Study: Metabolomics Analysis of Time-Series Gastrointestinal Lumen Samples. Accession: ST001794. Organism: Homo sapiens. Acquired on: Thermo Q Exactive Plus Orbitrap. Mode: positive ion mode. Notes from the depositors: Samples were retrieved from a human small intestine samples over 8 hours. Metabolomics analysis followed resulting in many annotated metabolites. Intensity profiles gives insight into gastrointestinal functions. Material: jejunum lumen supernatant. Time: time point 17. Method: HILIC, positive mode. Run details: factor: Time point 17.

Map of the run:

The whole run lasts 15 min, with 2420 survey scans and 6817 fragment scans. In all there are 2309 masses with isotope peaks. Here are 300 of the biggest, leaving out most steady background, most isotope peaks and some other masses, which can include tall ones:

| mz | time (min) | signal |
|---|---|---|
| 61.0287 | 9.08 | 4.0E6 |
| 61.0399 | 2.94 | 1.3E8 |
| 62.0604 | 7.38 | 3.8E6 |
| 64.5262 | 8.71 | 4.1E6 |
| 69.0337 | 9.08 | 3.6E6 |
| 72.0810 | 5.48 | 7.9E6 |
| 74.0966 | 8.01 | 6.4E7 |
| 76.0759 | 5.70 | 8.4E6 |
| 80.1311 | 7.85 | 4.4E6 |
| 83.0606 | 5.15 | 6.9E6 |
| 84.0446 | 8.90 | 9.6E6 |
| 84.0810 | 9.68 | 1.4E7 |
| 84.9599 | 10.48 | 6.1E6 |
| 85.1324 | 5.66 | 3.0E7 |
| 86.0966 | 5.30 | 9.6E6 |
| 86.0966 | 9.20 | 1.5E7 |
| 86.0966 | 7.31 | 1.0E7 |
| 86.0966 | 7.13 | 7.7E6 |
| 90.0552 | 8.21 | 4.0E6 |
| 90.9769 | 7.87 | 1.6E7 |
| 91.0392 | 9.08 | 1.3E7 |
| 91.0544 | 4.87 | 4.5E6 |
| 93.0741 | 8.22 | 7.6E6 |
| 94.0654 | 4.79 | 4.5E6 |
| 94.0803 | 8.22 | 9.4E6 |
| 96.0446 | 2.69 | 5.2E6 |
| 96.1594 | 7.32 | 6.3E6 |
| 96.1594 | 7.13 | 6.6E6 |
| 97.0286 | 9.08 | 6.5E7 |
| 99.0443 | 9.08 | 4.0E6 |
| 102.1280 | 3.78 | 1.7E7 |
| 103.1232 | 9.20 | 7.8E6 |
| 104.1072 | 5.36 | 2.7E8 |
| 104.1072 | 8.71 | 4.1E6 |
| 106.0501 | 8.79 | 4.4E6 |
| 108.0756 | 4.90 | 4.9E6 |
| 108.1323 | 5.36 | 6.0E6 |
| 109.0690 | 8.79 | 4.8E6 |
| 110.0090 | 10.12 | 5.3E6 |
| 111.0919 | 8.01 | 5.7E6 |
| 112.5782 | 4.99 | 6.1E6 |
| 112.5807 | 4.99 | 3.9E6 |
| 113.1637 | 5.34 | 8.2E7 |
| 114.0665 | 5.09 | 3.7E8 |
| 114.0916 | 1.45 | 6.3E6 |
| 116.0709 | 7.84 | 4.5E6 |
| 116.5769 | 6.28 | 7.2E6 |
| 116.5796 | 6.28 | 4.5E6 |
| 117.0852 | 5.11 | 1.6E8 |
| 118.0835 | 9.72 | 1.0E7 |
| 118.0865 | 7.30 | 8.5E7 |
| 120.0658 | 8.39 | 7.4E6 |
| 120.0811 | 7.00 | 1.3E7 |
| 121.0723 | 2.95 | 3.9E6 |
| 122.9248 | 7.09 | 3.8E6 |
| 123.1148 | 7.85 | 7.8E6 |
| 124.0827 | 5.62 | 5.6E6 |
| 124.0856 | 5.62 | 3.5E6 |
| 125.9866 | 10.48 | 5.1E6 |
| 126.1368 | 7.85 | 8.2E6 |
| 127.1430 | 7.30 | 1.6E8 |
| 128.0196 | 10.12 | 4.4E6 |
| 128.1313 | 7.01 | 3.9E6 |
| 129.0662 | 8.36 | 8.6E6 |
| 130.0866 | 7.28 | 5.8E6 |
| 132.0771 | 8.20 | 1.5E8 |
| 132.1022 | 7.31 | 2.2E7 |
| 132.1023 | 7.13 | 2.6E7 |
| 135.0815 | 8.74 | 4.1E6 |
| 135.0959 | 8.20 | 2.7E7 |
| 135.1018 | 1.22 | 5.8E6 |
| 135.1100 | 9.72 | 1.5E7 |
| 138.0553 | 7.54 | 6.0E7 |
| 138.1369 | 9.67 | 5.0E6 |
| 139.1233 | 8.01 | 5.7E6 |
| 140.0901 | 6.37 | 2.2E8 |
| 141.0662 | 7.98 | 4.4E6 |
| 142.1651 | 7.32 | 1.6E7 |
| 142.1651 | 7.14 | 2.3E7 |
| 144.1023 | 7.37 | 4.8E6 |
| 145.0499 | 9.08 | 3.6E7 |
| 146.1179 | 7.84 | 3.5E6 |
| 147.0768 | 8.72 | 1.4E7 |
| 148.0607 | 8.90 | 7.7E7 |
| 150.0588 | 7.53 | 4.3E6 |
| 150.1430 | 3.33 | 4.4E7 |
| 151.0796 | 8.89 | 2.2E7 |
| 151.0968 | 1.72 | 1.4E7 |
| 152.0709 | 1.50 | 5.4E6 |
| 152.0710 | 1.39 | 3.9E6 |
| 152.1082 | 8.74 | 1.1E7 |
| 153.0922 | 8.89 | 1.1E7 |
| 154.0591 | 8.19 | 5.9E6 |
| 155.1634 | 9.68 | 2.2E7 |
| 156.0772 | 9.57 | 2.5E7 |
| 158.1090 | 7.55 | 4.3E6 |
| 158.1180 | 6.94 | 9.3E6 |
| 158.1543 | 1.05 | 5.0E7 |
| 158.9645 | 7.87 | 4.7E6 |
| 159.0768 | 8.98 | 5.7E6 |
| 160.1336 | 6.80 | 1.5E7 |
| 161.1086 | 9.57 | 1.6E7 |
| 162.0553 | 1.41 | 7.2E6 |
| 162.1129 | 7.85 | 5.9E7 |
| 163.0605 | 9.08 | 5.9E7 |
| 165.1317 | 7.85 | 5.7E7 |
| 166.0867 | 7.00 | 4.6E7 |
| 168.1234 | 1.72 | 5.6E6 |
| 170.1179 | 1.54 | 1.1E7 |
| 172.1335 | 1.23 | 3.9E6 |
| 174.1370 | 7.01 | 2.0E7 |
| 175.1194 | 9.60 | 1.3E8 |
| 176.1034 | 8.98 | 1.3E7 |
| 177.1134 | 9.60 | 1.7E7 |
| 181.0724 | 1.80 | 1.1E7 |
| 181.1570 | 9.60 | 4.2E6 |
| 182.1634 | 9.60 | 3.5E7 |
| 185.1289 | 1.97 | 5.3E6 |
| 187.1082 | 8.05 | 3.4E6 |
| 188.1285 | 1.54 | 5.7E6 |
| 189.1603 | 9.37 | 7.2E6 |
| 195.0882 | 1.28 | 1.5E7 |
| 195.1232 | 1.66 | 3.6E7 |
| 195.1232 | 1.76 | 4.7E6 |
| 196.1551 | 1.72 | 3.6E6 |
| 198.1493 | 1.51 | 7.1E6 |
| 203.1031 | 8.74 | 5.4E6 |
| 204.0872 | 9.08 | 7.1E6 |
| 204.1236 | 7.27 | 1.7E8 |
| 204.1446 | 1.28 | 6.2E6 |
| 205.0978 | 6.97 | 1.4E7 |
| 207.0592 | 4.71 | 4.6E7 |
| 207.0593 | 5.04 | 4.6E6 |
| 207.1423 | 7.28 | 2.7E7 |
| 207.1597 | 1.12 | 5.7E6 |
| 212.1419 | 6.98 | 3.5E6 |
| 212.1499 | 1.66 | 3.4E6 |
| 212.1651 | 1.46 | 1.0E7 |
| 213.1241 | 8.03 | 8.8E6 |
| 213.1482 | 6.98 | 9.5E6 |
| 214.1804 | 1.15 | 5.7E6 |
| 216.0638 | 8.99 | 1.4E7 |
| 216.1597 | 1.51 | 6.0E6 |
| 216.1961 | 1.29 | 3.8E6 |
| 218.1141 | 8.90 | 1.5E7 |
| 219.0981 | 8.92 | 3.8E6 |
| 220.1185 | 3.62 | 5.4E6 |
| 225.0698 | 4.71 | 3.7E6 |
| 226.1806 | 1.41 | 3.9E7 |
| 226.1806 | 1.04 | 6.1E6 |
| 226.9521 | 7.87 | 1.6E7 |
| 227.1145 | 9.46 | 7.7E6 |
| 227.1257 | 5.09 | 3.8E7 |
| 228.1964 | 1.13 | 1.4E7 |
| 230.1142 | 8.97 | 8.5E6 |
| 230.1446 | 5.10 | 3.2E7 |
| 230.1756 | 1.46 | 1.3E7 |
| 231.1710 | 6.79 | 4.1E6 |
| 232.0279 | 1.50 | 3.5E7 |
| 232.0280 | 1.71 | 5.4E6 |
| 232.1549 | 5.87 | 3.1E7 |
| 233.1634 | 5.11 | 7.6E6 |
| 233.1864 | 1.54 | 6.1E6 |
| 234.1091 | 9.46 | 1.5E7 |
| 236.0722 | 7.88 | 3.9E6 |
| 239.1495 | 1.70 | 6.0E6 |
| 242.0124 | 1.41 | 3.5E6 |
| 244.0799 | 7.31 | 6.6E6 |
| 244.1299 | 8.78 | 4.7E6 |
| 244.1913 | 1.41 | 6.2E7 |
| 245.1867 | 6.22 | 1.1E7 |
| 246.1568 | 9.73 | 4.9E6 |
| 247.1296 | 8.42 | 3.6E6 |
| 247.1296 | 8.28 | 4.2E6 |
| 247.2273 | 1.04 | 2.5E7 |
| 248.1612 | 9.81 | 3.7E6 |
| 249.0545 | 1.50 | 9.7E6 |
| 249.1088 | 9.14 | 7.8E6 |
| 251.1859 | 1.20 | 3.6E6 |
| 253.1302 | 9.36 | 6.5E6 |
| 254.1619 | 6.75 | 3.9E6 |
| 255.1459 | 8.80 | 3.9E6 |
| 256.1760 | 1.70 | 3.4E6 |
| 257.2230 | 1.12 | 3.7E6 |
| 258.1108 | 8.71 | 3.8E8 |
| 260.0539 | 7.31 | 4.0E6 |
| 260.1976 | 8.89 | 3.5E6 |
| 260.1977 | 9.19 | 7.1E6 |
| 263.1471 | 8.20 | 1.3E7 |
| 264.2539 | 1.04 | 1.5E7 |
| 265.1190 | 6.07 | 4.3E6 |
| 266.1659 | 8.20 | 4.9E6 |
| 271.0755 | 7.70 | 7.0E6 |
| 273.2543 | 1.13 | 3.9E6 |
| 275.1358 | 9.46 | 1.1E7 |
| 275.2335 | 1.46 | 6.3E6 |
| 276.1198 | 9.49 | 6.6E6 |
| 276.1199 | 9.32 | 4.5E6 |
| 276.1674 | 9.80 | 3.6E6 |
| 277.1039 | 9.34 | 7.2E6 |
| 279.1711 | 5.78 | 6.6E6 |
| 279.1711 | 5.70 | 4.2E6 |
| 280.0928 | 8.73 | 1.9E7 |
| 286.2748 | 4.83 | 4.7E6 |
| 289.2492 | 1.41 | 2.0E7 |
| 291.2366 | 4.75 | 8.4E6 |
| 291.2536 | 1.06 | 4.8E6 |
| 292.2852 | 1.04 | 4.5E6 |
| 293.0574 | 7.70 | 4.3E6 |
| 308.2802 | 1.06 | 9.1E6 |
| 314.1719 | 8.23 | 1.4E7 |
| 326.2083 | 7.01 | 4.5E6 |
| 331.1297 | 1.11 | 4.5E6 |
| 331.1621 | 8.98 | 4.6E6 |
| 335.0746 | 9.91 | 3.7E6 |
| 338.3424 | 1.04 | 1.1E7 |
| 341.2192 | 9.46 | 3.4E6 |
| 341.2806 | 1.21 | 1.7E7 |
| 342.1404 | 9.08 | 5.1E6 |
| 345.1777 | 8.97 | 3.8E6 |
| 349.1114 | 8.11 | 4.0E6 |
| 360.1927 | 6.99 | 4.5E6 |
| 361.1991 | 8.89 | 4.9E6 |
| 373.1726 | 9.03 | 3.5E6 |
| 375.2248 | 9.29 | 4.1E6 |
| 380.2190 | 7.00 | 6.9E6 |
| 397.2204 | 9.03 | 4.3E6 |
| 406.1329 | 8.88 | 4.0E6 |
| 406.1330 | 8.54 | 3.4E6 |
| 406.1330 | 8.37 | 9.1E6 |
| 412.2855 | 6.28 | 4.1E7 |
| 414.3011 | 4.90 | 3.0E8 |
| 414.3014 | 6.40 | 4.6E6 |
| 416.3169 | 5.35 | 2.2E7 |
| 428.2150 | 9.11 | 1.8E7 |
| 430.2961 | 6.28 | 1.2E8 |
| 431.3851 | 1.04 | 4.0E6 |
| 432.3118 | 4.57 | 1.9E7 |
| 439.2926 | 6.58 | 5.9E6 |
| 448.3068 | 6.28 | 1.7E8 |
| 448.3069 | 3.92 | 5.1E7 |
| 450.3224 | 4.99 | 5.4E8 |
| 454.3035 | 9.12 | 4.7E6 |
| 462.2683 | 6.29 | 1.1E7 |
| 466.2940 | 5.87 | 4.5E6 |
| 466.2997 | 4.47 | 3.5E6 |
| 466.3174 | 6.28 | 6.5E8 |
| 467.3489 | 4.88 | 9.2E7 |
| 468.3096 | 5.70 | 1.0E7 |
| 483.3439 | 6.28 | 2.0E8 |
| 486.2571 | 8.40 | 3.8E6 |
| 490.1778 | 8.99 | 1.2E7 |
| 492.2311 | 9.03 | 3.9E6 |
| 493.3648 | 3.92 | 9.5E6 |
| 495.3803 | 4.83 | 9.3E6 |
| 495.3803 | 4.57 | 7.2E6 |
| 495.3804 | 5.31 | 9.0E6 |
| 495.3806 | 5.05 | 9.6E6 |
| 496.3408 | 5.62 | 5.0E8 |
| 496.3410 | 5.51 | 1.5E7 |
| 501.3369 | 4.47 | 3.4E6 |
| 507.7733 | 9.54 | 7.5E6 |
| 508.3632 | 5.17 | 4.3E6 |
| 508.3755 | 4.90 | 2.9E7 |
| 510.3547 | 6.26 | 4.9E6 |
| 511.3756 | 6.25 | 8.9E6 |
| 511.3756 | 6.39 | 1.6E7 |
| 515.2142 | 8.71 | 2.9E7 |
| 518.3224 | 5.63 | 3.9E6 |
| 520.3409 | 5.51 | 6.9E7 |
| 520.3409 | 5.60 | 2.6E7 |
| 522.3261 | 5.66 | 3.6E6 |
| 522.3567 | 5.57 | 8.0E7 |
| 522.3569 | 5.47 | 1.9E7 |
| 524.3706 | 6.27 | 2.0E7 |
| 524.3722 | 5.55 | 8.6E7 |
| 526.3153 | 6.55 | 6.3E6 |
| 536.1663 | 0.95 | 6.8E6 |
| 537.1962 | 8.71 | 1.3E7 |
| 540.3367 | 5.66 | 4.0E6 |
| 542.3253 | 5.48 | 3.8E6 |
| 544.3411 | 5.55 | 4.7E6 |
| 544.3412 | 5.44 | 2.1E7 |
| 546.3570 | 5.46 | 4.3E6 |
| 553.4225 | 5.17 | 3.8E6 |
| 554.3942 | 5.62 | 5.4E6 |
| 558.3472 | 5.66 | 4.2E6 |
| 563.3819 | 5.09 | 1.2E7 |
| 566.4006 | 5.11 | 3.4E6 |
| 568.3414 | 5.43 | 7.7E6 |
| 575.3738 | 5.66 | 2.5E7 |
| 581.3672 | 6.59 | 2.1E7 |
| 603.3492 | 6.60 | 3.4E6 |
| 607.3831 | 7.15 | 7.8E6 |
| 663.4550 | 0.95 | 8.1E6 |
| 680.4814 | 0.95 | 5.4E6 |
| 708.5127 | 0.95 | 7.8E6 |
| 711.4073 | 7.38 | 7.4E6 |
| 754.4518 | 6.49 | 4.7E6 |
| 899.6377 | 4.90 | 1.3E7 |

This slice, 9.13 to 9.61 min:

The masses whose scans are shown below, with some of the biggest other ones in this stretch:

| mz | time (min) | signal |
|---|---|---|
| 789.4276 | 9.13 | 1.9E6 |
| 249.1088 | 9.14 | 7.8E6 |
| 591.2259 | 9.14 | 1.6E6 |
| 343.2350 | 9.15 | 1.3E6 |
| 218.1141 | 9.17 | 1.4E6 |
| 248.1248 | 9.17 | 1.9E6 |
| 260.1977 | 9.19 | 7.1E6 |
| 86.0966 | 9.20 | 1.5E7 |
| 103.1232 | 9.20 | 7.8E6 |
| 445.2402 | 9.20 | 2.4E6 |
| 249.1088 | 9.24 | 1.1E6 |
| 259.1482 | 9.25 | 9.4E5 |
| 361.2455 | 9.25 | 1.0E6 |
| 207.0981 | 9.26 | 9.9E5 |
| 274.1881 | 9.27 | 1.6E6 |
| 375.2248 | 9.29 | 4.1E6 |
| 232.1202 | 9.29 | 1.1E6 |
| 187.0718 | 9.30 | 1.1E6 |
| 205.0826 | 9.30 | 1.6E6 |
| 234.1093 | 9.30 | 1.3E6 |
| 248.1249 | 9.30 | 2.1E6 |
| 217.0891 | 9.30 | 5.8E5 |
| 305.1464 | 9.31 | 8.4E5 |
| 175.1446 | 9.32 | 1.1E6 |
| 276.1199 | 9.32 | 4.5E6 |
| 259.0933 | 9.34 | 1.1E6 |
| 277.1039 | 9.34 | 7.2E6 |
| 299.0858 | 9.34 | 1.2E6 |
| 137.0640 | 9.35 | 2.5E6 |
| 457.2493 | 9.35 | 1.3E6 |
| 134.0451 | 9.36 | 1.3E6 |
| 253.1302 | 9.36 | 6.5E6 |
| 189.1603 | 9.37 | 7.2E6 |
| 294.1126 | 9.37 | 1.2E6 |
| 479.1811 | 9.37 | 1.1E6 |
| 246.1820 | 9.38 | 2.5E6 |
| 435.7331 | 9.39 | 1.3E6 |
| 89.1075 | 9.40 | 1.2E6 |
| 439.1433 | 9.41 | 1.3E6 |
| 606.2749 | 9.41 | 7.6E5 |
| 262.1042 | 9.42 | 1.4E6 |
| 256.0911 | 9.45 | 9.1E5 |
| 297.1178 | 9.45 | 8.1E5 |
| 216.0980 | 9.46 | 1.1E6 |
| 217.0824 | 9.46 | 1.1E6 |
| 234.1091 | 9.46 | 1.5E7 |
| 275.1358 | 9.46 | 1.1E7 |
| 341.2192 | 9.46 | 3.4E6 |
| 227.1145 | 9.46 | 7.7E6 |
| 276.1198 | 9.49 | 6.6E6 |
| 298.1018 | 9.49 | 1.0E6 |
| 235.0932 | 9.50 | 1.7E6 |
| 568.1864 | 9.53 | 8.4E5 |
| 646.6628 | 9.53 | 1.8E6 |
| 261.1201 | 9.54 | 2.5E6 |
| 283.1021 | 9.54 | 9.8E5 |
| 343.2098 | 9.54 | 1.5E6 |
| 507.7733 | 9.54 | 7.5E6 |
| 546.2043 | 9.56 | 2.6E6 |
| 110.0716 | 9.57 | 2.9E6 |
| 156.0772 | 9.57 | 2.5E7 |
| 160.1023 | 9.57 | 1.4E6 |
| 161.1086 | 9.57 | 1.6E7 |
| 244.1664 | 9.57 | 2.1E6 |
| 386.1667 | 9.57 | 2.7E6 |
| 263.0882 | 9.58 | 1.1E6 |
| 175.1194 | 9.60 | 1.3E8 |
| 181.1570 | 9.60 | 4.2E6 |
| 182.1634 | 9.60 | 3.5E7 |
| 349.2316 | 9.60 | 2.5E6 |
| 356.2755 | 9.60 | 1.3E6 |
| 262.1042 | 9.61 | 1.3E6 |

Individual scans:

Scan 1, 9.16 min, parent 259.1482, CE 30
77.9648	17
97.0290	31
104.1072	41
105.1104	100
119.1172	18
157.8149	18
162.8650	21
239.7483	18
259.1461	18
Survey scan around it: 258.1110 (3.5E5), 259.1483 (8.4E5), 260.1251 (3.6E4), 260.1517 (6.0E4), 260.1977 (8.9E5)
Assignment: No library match. No formula scored well. Fragments with one fitting formula: 104.1072 C5H14NO+, 97.0290 C5H5O2+. Possible markers: 104.1072 (choline).

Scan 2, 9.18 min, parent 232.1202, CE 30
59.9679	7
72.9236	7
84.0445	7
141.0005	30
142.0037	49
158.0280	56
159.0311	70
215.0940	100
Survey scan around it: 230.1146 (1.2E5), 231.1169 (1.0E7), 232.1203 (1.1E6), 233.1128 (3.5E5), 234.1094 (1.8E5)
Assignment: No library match. No formula scored well. Precursor loses NH3 to 215.0940. Fragments with one fitting formula: 84.0445 C4H6NO+.

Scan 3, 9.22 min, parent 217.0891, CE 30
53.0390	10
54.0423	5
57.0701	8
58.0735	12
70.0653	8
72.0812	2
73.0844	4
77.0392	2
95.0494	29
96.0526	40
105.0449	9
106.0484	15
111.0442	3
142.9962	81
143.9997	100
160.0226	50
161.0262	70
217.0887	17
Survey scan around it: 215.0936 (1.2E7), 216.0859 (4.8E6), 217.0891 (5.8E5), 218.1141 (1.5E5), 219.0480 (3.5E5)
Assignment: Probably not a sample metabolite as such: magnesium adduct ion, MgC4H16N3O4Na+. Estimated probability 0.55.

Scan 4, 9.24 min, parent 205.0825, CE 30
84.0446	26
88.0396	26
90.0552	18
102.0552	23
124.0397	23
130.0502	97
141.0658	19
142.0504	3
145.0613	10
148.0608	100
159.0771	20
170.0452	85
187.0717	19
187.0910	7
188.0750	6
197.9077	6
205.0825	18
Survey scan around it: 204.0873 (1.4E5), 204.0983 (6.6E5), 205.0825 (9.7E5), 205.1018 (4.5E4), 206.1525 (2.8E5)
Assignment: [M+H]+ of C7H12N2O5; probably glycyl-glutamate, NCC(=O)NC(CCC(=O)O)C(=O)O or a near isomer. Estimated probability 0.75. Likely class: Carboxylic acids and derivatives.
Annotated peaks: m/z 205.0825 precursor; m/z 187.0717 C7H11N2O4+; m/z 170.0452 C7H8NO4+; m/z 159.0771 C6H11N2O3+; m/z 148.0608 C5H10NO4+; m/z 145.0613 C5H9N2O3+; m/z 141.0658 C6H9N2O2+; m/z 130.0502 C5H8NO3+; m/z 124.0397 C6H6NO2+; m/z 102.0552 C4H8NO2+; m/z 90.0552 C3H8NO2+; m/z 88.0396 C3H6NO2+; m/z 84.0446 C4H6NO+

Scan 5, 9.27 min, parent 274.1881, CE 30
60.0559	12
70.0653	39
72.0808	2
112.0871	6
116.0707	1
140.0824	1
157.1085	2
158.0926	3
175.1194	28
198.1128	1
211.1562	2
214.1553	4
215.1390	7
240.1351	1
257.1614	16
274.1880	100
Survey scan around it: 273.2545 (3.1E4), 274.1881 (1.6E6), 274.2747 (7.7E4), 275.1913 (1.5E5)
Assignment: Likely formula C11H23N5O3 ([M+H]+, ion C11H24N5O3+). Estimated probability 0.99. Likely class: Carboxylic acids and derivatives.
Possible structures for C11H23N5O3 [M+H]+ (probability): Arg-Val, CC(C)C(NC(=O)C(N)CCCNC(=N)N)C(=O)O 0.20; something else 0.80
Annotated peaks: m/z 274.1880 precursor; m/z 257.1614 C11H21N4O3+; m/z 215.1390 C10H19N2O3+; m/z 214.1553 C10H20N3O2+; m/z 211.1562 C10H19N4O+; m/z 175.1194 C6H15N4O2+; m/z 158.0926 C6H12N3O2+; m/z 157.1085 C6H13N4O+; m/z 112.0871 C5H10N3+; m/z 72.0808 C4H10N+; m/z 70.0653 C4H8N+

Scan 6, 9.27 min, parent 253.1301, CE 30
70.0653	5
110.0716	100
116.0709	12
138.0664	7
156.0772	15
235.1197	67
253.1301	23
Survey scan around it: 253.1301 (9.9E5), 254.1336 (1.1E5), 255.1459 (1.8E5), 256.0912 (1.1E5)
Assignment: Tentatively Histidylproline, NC(Cc1c[nH]cn1)C(=O)N1CCCC1C(=O)O or a related isomer (C11H16N4O3, [M+H]+). Estimated probability 0.54. Likely class: Carboxylic acids and derivatives.
Annotated peaks: m/z 253.1301 precursor; m/z 235.1197 C11H15N4O2+; m/z 156.0772 C6H10N3O2+; m/z 138.0664 C6H8N3O+; m/z 116.0709 C5H10NO2+; m/z 110.0716 C5H8N3+; m/z 70.0653 C4H8N+

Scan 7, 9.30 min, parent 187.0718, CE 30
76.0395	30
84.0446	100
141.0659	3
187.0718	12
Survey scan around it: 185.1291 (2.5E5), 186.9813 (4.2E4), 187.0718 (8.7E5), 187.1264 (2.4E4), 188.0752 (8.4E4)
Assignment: Elutes with scan 4, and the two masses fit one molecule, C7H12N2O5, as [M+H]+ there and [M+H-H2O]+ here. That would make the ion C7H11N2O4+.
Annotated peaks: m/z 187.0718 precursor; m/z 84.0446 C4H6NO+; m/z 76.0395 C2H6NO2+

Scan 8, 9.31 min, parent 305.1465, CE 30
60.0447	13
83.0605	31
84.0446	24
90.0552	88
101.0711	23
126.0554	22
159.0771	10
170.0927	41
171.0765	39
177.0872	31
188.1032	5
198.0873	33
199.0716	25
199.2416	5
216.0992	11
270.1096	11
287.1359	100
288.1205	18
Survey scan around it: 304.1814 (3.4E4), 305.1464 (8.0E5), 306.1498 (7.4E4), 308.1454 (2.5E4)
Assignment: Likely formula C11H20N4O6 ([M+H]+, ion C11H21N4O6+). Estimated probability 1.00.
Possible structures for C11H20N4O6 [M+H]+ (probability): Gln-Ser-Ala, CC(NC(=O)C(CO)NC(=O)C(N)CCC(N)=O)C(=O)O 0.44; something else 0.56
Annotated peaks: m/z 288.1205 C11H18N3O6+; m/z 287.1359 C11H19N4O5+; m/z 270.1096 C11H16N3O5+; m/z 216.0992 C8H14N3O4+; m/z 199.0716 C8H11N2O4+; m/z 198.0873 C8H12N3O3+; m/z 188.1032 C7H14N3O3+; m/z 177.0872 C6H13N2O4+; m/z 171.0765 C7H11N2O3+; m/z 170.0927 C7H12N3O2+; m/z 159.0771 C6H11N2O3+; m/z 126.0554 C6H8NO2+; m/z 101.0711 C4H9N2O+; m/z 90.0552 C3H8NO2+; m/z 84.0446 C4H6NO+; m/z 83.0605 C4H7N2+; m/z 60.0447 C2H6NO+

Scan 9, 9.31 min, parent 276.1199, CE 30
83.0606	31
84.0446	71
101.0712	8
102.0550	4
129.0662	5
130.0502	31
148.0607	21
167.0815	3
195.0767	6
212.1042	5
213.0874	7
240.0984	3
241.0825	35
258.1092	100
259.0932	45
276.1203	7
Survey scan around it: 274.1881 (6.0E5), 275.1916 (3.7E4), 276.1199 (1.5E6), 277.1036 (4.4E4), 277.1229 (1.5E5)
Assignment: Tentatively Gln-Glu, NC(=O)CCC(N)C(=O)NC(CCC(=O)O)C(=O)O or a related isomer (C10H17N3O6, [M+H]+). Estimated probability 0.54. Likely class: Carboxylic acids and derivatives.
Annotated peaks: m/z 276.1203 precursor; m/z 259.0932 C10H15N2O6+; m/z 258.1092 C10H16N3O5+; m/z 241.0825 C10H13N2O5+; m/z 213.0874 C9H13N2O4+; m/z 212.1042 C9H14N3O3+; m/z 195.0767 C9H11N2O3+; m/z 148.0607 C5H10NO4+; m/z 130.0502 C5H8NO3+; m/z 129.0662 C5H9N2O2+; m/z 102.0550 C4H8NO2+; m/z 101.0712 C4H9N2O+; m/z 84.0446 C4H6NO+; m/z 83.0606 C4H7N2+

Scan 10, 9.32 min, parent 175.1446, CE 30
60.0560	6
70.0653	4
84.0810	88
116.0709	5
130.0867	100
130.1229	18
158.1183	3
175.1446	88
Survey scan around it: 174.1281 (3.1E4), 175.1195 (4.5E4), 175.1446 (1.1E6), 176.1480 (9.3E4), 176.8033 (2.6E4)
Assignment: Likely formula C8H18N2O2 ([M+H]+, ion C8H19N2O2+). Estimated probability 0.81. Likely class: Carboxylic acids and derivatives.
Possible structures for C8H18N2O2 [M+H]+ (probability): N6,N6-Dimethyllysine, CN(C)CCCCC(N)C(=O)O 0.38; 2-amino-6-(ethylamino)hexanoic acid, CCNCCCCC(N)C(=O)O 0.05; something else 0.57
Annotated peaks: m/z 175.1446 precursor; m/z 130.1229 C7H16NO+; m/z 130.0867 C6H12NO2+; m/z 116.0709 C5H10NO2+; m/z 84.0810 C5H10N+; m/z 70.0653 C4H8N+

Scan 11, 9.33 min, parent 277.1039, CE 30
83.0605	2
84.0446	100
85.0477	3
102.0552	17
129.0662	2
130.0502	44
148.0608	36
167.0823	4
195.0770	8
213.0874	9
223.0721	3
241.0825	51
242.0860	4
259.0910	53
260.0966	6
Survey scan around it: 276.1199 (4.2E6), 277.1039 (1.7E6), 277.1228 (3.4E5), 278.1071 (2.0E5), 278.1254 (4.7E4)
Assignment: Likely formula C10H16N2O7 ([M+H]+, ion C10H17N2O7+). Estimated probability 0.93. Likely class: Carboxylic acids and derivatives.
Possible structures for C10H16N2O7 [M+H]+ (probability): Glu-glu, NC(CCC(=O)O)C(=O)NC(CCC(=O)O)C(=O)O 0.19; .gamma.-Glutamyl-L-glutamic Acid, NC(CCC(=O)NC(CCC(=O)O)C(=O)O)C(=O)O 0.04; something else 0.77
Annotated peaks: m/z 241.0825 C10H13N2O5+; m/z 213.0874 C9H13N2O4+; m/z 195.0770 C9H11N2O3+; m/z 167.0823 C8H11N2O2+; m/z 148.0608 C5H10NO4+; m/z 130.0502 C5H8NO3+; m/z 102.0552 C4H8NO2+; m/z 84.0446 C4H6NO+

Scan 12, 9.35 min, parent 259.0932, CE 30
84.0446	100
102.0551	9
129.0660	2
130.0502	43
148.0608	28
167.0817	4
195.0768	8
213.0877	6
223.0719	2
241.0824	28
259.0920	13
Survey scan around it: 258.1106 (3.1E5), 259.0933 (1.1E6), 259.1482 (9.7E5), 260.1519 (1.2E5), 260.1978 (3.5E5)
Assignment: Comes out with scan 9, and together they fit one molecule, C10H17N3O6, as [M+H]+ there and [M+H-NH3]+ here. That would make the ion C10H15N2O6+.
Annotated peaks: m/z 259.0920 precursor; m/z 241.0824 C10H13N2O5+; m/z 213.0877 C9H13N2O4+; m/z 195.0768 C9H11N2O3+; m/z 167.0817 C8H11N2O2+; m/z 148.0608 C5H10NO4+; m/z 130.0502 C5H8NO3+; m/z 102.0551 C4H8NO2+; m/z 84.0446 C4H6NO+

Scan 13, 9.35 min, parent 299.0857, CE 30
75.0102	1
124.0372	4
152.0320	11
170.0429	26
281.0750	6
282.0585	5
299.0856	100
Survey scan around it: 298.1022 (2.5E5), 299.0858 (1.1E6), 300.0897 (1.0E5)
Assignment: Appears at about the same time as scan 11, and together they fit one molecule, C10H16N2O7, as [M+H]+ there and [M+Na]+ here. [M+Na]+ of C10H16N2O7; best candidate, uncertain: .gamma.-Glutamyl-L-glutamic Acid, NC(CCC(=O)NC(CCC(=O)O)C(=O)O)C(=O)O. Estimated probability 0.68. Likely class: Carboxylic acids and derivatives.
Possible structures for C10H16N2O7 [M+Na]+ (probability): .gamma.-Glutamyl-L-glutamic Acid, NC(CCC(=O)NC(CCC(=O)O)C(=O)O)C(=O)O 0.68; Glu-glu, NC(CCC(=O)O)C(=O)NC(CCC(=O)O)C(=O)O 0.23; something else 0.09
Annotated peaks: m/z 299.0856 precursor; m/z 282.0585 C10H13NNaO7+; m/z 281.0750 C10H14N2NaO6+; m/z 170.0429 C5H9NNaO4+; m/z 152.0320 C5H7NNaO3+; m/z 124.0372 C4H7NNaO2+

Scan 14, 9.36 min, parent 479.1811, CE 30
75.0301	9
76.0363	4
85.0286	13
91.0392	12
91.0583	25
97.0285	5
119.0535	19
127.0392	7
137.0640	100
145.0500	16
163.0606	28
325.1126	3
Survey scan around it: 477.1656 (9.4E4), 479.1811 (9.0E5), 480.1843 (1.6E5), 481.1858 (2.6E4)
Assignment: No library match. No formula scored well. Fragments with one fitting formula: 163.0606 C6H11O5+, 145.0500 C6H9O4+, 127.0392 C6H7O3+, 91.0392 C3H7O3+, 85.0286 C4H5O2+. Possible markers: 163.0606 (hexose oxonium).

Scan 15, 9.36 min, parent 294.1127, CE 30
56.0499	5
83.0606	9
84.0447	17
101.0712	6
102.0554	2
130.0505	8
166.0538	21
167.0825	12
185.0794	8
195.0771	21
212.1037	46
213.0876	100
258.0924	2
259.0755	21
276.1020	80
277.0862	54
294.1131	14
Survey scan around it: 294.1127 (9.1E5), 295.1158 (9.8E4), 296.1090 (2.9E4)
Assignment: Likely formula C10H19N3O5S ([M+H]+, ion C10H20N3O5S+). Estimated probability 1.00. Likely class: Carboxylic acids and derivatives.
Possible structures for C10H19N3O5S [M+H]+ (probability): CS(=O)CCC(NC(=O)C(N)CCC(N)=O)C(=O)O 0.18; something else 0.82
Annotated peaks: m/z 294.1131 precursor; m/z 277.0862 C10H17N2O5S+; m/z 276.1020 C10H18N3O4S+; m/z 259.0755 C10H15N2O4S+; m/z 213.0876 C9H13N2O4+; m/z 212.1037 C9H14N3O3+; m/z 195.0771 C9H11N2O3+; m/z 167.0825 C8H11N2O2+; m/z 166.0538 C5H12NO3S+; m/z 130.0505 C5H8NO3+; m/z 101.0712 C4H9N2O+; m/z 84.0447 C4H6NO+; m/z 83.0606 C4H7N2+; m/z 56.0499 C3H6N+

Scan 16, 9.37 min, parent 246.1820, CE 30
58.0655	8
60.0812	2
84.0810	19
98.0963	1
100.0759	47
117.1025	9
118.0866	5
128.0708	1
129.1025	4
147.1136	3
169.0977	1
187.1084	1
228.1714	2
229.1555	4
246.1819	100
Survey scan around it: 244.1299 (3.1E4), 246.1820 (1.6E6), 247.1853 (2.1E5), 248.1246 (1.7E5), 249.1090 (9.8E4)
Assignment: The ion is C11H24N3O3+. Estimated probability 1.00. Likely class: Carboxylic acids and derivatives.
Possible structures for C11H24N3O3 [M]+ (probability): C[N+](C)(C)CC(=O)NCCCCC(N)C(=O)O 0.22; C[N+](C)(C)CC(=O)NC(CCCCN)C(=O)O (in silico) 0.12; something else 0.66
Annotated peaks: m/z 246.1819 precursor; m/z 229.1555 C11H21N2O3+; m/z 147.1136 C6H15N2O2+; m/z 129.1025 C6H13N2O+; m/z 118.0866 C5H12NO2+; m/z 117.1025 C5H13N2O+; m/z 100.0759 C5H10NO+; m/z 84.0810 C5H10N+; m/z 60.0812 C3H10N+; m/z 58.0655 C3H8N+

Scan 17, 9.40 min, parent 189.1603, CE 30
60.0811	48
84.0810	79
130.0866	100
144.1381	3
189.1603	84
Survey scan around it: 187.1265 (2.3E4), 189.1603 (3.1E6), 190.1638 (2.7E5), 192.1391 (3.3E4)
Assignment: The ion is C9H21N2O2+. Estimated probability 1.00. Likely class: Carboxylic acids and derivatives.
Annotated peaks: m/z 189.1603 precursor; m/z 130.0866 C6H12NO2+; m/z 84.0810 C5H10N+; m/z 60.0811 C3H10N+

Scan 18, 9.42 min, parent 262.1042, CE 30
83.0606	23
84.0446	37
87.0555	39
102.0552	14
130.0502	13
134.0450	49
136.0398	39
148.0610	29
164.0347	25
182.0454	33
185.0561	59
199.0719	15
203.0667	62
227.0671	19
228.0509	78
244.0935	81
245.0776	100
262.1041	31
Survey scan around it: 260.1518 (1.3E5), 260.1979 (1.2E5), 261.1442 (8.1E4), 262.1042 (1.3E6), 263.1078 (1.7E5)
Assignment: Likely formula C9H15N3O6 ([M+H]+, ion C9H16N3O6+). Estimated probability 1.00. Likely class: Carboxylic acids and derivatives.
Possible structures for C9H15N3O6 [M+H]+ (probability): Gln-Asp, NC(=O)CCC(N)C(=O)NC(CC(=O)O)C(=O)O 0.22; Asn-Glu, NC(=O)CC(N)C(=O)NC(CCC(=O)O)C(=O)O 0.16; aspartylglutamine, NC(=O)CCC(NC(=O)C(N)CC(=O)O)C(=O)O 0.08; glu-asn, NC(=O)CC(NC(=O)C(N)CCC(=O)O)C(=O)O 0.03; something else 0.51
Annotated peaks: m/z 262.1041 precursor; m/z 245.0776 C9H13N2O6+; m/z 244.0935 C9H14N3O5+; m/z 227.0671 C9H11N2O5+; m/z 203.0667 C7H11N2O5+; m/z 199.0719 C8H11N2O4+; m/z 185.0561 C7H9N2O4+; m/z 182.0454 C8H8NO4+; m/z 164.0347 C8H6NO3+; m/z 148.0610 C5H10NO4+; m/z 136.0398 C7H6NO2+; m/z 134.0450 C4H8NO4+; m/z 130.0502 C5H8NO3+; m/z 102.0552 C4H8NO2+; m/z 87.0555 C3H7N2O+; m/z 84.0446 C4H6NO+; m/z 83.0606 C4H7N2+

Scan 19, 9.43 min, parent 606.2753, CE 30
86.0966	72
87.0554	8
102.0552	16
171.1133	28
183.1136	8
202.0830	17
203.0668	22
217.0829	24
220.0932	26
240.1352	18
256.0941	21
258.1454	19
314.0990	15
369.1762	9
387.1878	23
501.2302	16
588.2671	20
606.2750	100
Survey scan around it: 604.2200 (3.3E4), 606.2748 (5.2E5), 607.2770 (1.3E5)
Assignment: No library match. No formula scored well. Fragments with one fitting formula: 171.1133 C8H15N2O2+, 102.0552 C4H8NO2+, 87.0554 C3H7N2O+, 86.0966 C5H12N+. Possible markers: 86.0966 (leucine or isoleucine immonium).

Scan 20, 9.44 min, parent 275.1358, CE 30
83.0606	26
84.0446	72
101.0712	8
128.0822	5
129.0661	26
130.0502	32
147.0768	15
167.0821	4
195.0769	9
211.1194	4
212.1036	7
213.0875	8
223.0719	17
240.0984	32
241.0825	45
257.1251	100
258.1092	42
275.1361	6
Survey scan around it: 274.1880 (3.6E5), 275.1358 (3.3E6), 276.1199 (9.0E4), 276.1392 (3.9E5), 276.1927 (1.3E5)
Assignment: Tentatively H-Gln-Gln-OH, NC(=O)CCC(N)C(=O)NC(CCC(N)=O)C(=O)O or a related isomer (C10H18N4O5, [M+H]+). Estimated probability 0.50. Likely class: Carboxylic acids and derivatives.
Possible structures for C10H18N4O5 [M+H]+ (probability): H-Gln-Gln-OH, NC(=O)CCC(N)C(=O)NC(CCC(N)=O)C(=O)O 0.42; something else 0.58
Annotated peaks: m/z 275.1361 precursor; m/z 258.1092 C10H16N3O5+; m/z 257.1251 C10H17N4O4+; m/z 240.0984 C10H14N3O4+; m/z 213.0875 C9H13N2O4+; m/z 212.1036 C9H14N3O3+; m/z 195.0769 C9H11N2O3+; m/z 147.0768 C5H11N2O3+; m/z 130.0502 C5H8NO3+; m/z 129.0661 C5H9N2O2+; m/z 128.0822 C5H10N3O+; m/z 101.0712 C4H9N2O+; m/z 84.0446 C4H6NO+; m/z 83.0606 C4H7N2+

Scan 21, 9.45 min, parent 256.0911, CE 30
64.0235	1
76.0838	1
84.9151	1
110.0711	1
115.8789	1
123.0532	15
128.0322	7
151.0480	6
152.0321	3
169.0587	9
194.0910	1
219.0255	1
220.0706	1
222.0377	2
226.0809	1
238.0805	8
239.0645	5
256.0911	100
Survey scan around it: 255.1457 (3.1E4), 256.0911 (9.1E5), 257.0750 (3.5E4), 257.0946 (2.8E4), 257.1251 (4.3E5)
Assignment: The ion is C8H15N3NaO5+. Estimated probability 1.00. Likely class: Carboxylic acids and derivatives.
Annotated peaks: m/z 256.0911 precursor; m/z 239.0645 C8H12N2NaO5+; m/z 238.0805 C8H13N3NaO4+; m/z 226.0809 C7H13N3NaO4+; m/z 194.0910 C7H13N3NaO2+; m/z 169.0587 C5H10N2NaO3+; m/z 152.0321 C5H7NNaO3+; m/z 151.0480 C5H8N2NaO2+; m/z 128.0322 C3H7NNaO3+; m/z 123.0532 C4H8N2NaO+; m/z 110.0711 C5H8N3+

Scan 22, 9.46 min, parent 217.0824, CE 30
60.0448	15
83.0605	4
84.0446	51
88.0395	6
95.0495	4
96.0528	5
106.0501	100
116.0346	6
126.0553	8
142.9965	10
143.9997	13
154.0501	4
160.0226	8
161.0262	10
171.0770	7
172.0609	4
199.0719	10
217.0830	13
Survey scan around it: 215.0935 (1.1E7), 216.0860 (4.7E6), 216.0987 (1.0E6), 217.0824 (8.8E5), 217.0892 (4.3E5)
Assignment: The ion is C8H13N2O5+. Estimated probability 1.00. Likely class: Carboxylic acids and derivatives.
Annotated peaks: m/z 217.0830 precursor; m/z 199.0719 C8H11N2O4+; m/z 171.0770 C7H11N2O3+; m/z 154.0501 C7H8NO3+; m/z 126.0553 C6H8NO2+; m/z 116.0346 C4H6NO3+; m/z 106.0501 C3H8NO3+; m/z 88.0395 C3H6NO2+; m/z 84.0446 C4H6NO+; m/z 83.0605 C4H7N2+; m/z 60.0448 C2H6NO+

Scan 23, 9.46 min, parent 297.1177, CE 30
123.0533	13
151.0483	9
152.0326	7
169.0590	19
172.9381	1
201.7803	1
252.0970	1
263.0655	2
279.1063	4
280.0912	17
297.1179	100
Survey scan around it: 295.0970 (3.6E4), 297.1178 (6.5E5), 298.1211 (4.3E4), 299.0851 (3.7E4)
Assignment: Appears at about the same time as scan 20, and the two masses fit one molecule, C10H18N4O5, as [M+H]+ there and [M+Na]+ here. That would make the ion C10H18N4NaO5+.
Possible structures for C10H18N4O5 [M+Na]+ (probability): H-Gln-Gln-OH, NC(=O)CCC(N)C(=O)NC(CCC(N)=O)C(=O)O 0.49; NC(=O)CCC(NC(=O)CCC(N)C(N)=O)C(=O)O (in silico) 0.03; something else 0.48
Annotated peaks: m/z 297.1179 precursor; m/z 280.0912 C10H15N3NaO5+; m/z 279.1063 C10H16N4NaO4+; m/z 252.0970 C9H15N3NaO4+; m/z 169.0590 C5H10N2NaO3+; m/z 152.0326 C5H7NNaO3+; m/z 151.0483 C5H8N2NaO2+; m/z 123.0533 C4H8N2NaO+

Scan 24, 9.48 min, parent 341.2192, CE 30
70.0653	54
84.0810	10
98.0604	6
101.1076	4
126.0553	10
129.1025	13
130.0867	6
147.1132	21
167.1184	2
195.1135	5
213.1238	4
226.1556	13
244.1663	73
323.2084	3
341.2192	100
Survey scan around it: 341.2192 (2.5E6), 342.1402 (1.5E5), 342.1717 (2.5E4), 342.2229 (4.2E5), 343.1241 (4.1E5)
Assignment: Putatively prolylprolyllysine (C16H28N4O4, [M+H]+): NCCCCC(NC(=O)C1CCCN1C(=O)C1CCCN1)C(=O)O. Class: Polypeptides.
Annotated peaks: m/z 341.2192 precursor; m/z 323.2084 C16H27N4O3+; m/z 244.1663 C11H22N3O3+; m/z 226.1556 C11H20N3O2+; m/z 213.1238 C10H17N2O3+; m/z 195.1135 C10H15N2O2+; m/z 167.1184 C9H15N2O+; m/z 147.1132 C6H15N2O2+; m/z 130.0867 C6H12NO2+; m/z 129.1025 C6H13N2O+; m/z 126.0553 C6H8NO2+; m/z 101.1076 C5H13N2+; m/z 98.0604 C5H8NO+; m/z 84.0810 C5H10N+; m/z 70.0653 C4H8N+ pyrrolinium (proline/pyrrolidine immonium)

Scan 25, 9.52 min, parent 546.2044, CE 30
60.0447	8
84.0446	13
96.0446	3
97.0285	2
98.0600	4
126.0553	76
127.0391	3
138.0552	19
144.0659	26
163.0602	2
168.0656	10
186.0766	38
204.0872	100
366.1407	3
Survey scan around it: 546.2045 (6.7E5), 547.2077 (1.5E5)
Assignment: The ion is C20H36NO16+. Estimated probability 1.00. Likely class: Organooxygen compounds.
Annotated peaks: m/z 204.0872 C8H14NO5+; m/z 186.0766 C8H12NO4+; m/z 168.0656 C8H10NO3+; m/z 144.0659 C6H10NO3+; m/z 138.0552 C7H8NO2+; m/z 126.0553 C6H8NO2+; m/z 84.0446 C4H6NO+; m/z 60.0447 C2H6NO+

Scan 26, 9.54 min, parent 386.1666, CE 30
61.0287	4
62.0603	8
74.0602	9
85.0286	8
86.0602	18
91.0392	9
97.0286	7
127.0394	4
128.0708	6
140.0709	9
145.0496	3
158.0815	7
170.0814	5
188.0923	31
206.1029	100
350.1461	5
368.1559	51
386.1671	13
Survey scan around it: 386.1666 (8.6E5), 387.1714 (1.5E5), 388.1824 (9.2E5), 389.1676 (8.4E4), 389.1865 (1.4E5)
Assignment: The ion is C14H28NO11+. Estimated probability 1.00. Likely class: Organooxygen compounds.
Annotated peaks: m/z 386.1671 precursor; m/z 368.1559 C14H26NO10+; m/z 350.1461 C14H24NO9+; m/z 206.1029 C8H16NO5+; m/z 188.0923 C8H14NO4+; m/z 170.0814 C8H12NO3+; m/z 158.0815 C7H12NO3+; m/z 140.0709 C7H10NO2+; m/z 128.0708 C6H10NO2+; m/z 97.0286 C5H5O2+; m/z 91.0392 C3H7O3+; m/z 86.0602 C4H8NO+; m/z 85.0286 C4H5O2+; m/z 74.0602 C3H8NO+; m/z 62.0603 C2H8NO+; m/z 61.0287 C2H5O2+

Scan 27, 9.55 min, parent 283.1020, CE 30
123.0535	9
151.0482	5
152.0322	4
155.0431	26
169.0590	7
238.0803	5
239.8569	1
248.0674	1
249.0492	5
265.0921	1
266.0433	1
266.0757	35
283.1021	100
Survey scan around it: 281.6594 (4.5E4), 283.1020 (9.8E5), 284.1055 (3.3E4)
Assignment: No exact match. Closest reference: Glycyl-L-glutamine, N=C(O)CCC(N=C(O)CN)C(=O)O ([M+Na]+ 226.0798), shifted by +57.0215 (+C2H3NO). That gives C9H16N4O5 ([M+Na]+). The formula is firmer than the structure.
Annotated peaks: m/z 283.1021 precursor; m/z 266.0757 C9H13N3NaO5+; m/z 265.0921 C9H14N4NaO4+; m/z 238.0803 C8H13N3NaO4+; m/z 169.0590 C5H10N2NaO3+; m/z 155.0431 C4H8N2NaO3+; m/z 152.0322 C5H7NNaO3+; m/z 151.0482 C5H8N2NaO2+; m/z 123.0535 C4H8N2NaO+

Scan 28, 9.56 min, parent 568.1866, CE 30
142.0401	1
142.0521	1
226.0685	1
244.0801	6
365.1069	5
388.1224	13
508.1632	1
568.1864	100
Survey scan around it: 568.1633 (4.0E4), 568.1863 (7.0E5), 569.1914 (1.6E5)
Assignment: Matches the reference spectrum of Glycan Lacto-N-triaose. Formula C20H35NO16, ion [M+Na]+, structure CC(=O)NC1C(OC2C(O)C(CO)OC(OC3C(CO)OC(O)C(O)C3O)C2O)OC(CO)C(O)C1O. Isomers are not excluded. Belongs to Organic oxygen compounds / Organooxygen compounds.
Annotated peaks: m/z 568.1864 precursor; m/z 388.1224 C14H23NNaO10+; m/z 365.1069 C12H22NaO11+; m/z 244.0801 C8H15NNaO6+; m/z 226.0685 C8H13NNaO5+

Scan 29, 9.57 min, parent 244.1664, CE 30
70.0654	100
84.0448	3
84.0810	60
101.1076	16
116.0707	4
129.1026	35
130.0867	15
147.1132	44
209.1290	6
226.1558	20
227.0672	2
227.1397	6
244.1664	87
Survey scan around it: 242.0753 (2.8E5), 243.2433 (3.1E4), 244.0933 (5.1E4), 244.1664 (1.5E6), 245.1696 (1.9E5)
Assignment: The ion is C11H22N3O3+. Estimated probability 1.00. Likely class: Carboxylic acids and derivatives. Possibly formed in the source.
Annotated peaks: m/z 244.1664 precursor; m/z 227.1397 C11H19N2O3+; m/z 226.1558 C11H20N3O2+; m/z 209.1290 C11H17N2O2+; m/z 147.1132 C6H15N2O2+; m/z 130.0867 C6H12NO2+; m/z 129.1026 C6H13N2O+; m/z 101.1076 C5H13N2+; m/z 84.0810 C5H10N+; m/z 70.0654 C4H8N+

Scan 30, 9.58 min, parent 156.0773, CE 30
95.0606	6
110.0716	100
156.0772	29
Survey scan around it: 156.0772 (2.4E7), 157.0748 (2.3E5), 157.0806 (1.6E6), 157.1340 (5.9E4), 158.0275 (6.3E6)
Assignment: The ion is C6H10N3O2+. Estimated probability 1.00. Likely class: Carboxylic acids and derivatives. Possibly formed in the source.
Annotated peaks: m/z 156.0772 precursor; m/z 110.0716 C5H8N3+; m/z 95.0606 C5H7N2+

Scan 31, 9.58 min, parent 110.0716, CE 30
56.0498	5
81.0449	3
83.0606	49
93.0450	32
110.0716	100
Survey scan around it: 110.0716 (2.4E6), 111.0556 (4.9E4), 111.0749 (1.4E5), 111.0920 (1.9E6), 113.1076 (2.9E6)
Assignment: Appears at about the same time as scan 30, whose fragments include this mass, so it may be a piece formed before the scan. From this scan alone: The ion is C5H8N3+. Possibly formed in the source. Estimated probability 1.00.
Annotated peaks: m/z 110.0716 precursor; m/z 93.0450 C5H5N2+; m/z 83.0606 C4H7N2+; m/z 81.0449 C4H5N2+; m/z 56.0498 C3H6N+

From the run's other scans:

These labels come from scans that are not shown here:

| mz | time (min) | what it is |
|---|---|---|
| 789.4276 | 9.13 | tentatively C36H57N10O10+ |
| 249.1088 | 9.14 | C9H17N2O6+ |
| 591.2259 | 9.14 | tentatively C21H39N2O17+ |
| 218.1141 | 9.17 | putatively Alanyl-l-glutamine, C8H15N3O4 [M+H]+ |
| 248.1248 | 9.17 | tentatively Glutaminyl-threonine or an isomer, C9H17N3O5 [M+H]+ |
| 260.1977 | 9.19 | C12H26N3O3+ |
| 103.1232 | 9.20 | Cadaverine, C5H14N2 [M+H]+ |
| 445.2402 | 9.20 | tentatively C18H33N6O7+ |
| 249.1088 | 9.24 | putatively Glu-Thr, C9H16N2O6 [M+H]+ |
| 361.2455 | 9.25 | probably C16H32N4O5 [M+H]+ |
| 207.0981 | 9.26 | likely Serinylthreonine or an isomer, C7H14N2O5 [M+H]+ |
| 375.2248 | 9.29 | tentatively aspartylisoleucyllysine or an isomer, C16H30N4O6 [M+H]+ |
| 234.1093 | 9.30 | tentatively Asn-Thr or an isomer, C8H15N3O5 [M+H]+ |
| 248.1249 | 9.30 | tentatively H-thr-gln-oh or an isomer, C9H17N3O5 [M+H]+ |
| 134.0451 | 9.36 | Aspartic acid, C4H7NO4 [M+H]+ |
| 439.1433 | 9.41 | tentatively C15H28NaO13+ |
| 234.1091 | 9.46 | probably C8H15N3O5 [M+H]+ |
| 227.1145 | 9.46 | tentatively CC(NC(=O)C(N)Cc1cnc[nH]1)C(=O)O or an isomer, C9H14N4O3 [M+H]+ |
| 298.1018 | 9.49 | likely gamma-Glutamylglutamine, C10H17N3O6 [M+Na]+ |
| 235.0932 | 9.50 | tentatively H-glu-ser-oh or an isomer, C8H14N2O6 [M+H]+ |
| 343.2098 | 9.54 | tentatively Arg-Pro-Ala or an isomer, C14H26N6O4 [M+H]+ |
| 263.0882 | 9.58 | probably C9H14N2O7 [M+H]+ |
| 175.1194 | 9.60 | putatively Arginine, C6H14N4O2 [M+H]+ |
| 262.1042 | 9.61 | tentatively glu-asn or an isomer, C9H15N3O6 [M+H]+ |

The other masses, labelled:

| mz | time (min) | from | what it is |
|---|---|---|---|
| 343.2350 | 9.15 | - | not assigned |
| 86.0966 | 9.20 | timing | probably [M+H-NH3]+ of the molecule that gives 103.1232 (Cadaverine) |
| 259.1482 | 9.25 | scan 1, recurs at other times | not assigned (perhaps background, or a peak's tail) |
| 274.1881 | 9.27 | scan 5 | probably C11H23N5O3 [M+H]+ |
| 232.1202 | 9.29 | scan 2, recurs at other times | not assigned (perhaps background, or a peak's tail) |
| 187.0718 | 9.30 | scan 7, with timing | probably [M+H-H2O]+ of the molecule that gives 205.0826 (likely glycyl-glutamate or an isomer) |
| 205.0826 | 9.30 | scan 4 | likely glycyl-glutamate or an isomer, C7H12N2O5 [M+H]+ |
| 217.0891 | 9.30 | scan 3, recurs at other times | probably a magnesium adduct ion (perhaps background, or a peak's tail) |
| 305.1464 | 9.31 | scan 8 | probably C11H20N4O6 [M+H]+ |
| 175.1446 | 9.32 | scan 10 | probably C8H18N2O2 [M+H]+ |
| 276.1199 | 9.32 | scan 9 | tentatively Gln-Glu or an isomer, C10H17N3O6 [M+H]+ |
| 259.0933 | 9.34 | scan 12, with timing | probably [M+H-NH3]+ of the molecule that gives 276.1199 (tentatively Gln-Glu or an isomer) |
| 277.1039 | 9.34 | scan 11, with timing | probably [M+H]+ of the molecule that gives 299.0858 (tentatively .gamma.-Glutamyl-L-glutamic Acid) |
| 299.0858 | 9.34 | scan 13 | tentatively .gamma.-Glutamyl-L-glutamic Acid, C10H16N2O7 [M+Na]+ |
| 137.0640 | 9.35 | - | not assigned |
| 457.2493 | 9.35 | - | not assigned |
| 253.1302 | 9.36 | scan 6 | tentatively Histidylproline or an isomer, C11H16N4O3 [M+H]+ |
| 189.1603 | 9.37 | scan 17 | C9H21N2O2+ |
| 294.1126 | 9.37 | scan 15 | probably C10H19N3O5S [M+H]+ |
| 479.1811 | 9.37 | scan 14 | not assigned |
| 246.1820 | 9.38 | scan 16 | C11H24N3O3+ |
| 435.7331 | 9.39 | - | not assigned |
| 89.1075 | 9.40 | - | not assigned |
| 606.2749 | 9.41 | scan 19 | not assigned |
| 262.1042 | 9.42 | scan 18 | probably C9H15N3O6 [M+H]+ |
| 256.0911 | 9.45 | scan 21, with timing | probably [M+Na]+ of the molecule that gives 234.1091 (C8H15N3O5) |
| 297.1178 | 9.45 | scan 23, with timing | probably [M+Na]+ of the molecule that gives 275.1358 (tentatively H-Gln-Gln-OH or an isomer) |
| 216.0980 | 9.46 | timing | probably [M+H-H2O]+ of the molecule that gives 234.1091 (C8H15N3O5) |
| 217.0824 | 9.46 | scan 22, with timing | probably [M+H-NH3]+ of the molecule that gives 234.1091 (C8H15N3O5) |
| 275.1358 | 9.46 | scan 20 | tentatively H-Gln-Gln-OH or an isomer, C10H18N4O5 [M+H]+ |
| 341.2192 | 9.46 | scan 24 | putatively prolylprolyllysine, C16H28N4O4 [M+H]+ |
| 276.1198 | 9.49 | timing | probably [M+H]+ of the molecule that gives 298.1018 (likely gamma-Glutamylglutamine) |
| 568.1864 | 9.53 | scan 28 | putatively Glycan Lacto-N-triaose or an isomer, C20H35NO16 [M+Na]+ |
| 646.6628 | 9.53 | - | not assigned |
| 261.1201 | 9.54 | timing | probably [M+H]+ of the molecule that gives 283.1021 (C9H16N4O5) |
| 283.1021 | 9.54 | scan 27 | probably C9H16N4O5 [M+Na]+ |
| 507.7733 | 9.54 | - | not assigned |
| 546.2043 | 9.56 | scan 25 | C20H36NO16+ |
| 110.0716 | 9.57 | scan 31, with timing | C5H8N3+, probably an in-source fragment of the molecule that gives 156.0772 (C6H10N3O2+) |
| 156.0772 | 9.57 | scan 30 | C6H10N3O2+ |
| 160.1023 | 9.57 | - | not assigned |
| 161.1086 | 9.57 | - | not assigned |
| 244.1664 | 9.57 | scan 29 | C11H22N3O3+ |
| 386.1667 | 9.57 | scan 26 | C14H28NO11+ |
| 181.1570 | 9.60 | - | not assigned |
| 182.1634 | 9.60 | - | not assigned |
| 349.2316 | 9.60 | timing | probably [2M+H]+ of the molecule that gives 175.1194 (putatively Arginine) |
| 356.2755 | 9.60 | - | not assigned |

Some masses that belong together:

- At 9.20 min, 2 masses probably come from one molecule, Cadaverine (C5H14N2): 103.1232 [M+H]+ and 86.0966 [M+H-NH3]+.
- At 9.30 min, 2 masses probably come from one molecule, likely glycyl-glutamate or an isomer (C7H12N2O5): 205.0826 [M+H]+ and 187.0718 [M+H-H2O]+.
- At 9.32 min, 2 masses probably come from one molecule, tentatively Gln-Glu or an isomer (C10H17N3O6): 276.1199 [M+H]+ and 259.0933 [M+H-NH3]+.
- At 9.34 min, 2 masses probably come from one molecule, tentatively .gamma.-Glutamyl-L-glutamic Acid (C10H16N2O7): 299.0858 [M+Na]+ and 277.1039 [M+H]+.
- At 9.46 min, 2 masses probably come from one molecule, tentatively H-Gln-Gln-OH or an isomer (C10H18N4O5): 275.1358 [M+H]+ and 297.1178 [M+Na]+.
- At 9.46 min, 4 masses probably come from one molecule, C8H15N3O5: 234.1091 [M+H]+, 256.0911 [M+Na]+, 216.0980 [M+H-H2O]+ and 217.0824 [M+H-NH3]+.
- At 9.49 min, 2 masses probably come from one molecule, likely gamma-Glutamylglutamine (C10H17N3O6): 298.1018 [M+Na]+ and 276.1198 [M+H]+.
- At 9.54 min, 2 masses probably come from one molecule, C9H16N4O5: 283.1021 [M+Na]+ and 261.1201 [M+H]+.
- At 9.60 min, 2 masses probably come from one molecule, putatively Arginine (C6H14N4O2): 175.1194 [M+H]+ and 349.2316 [2M+H]+.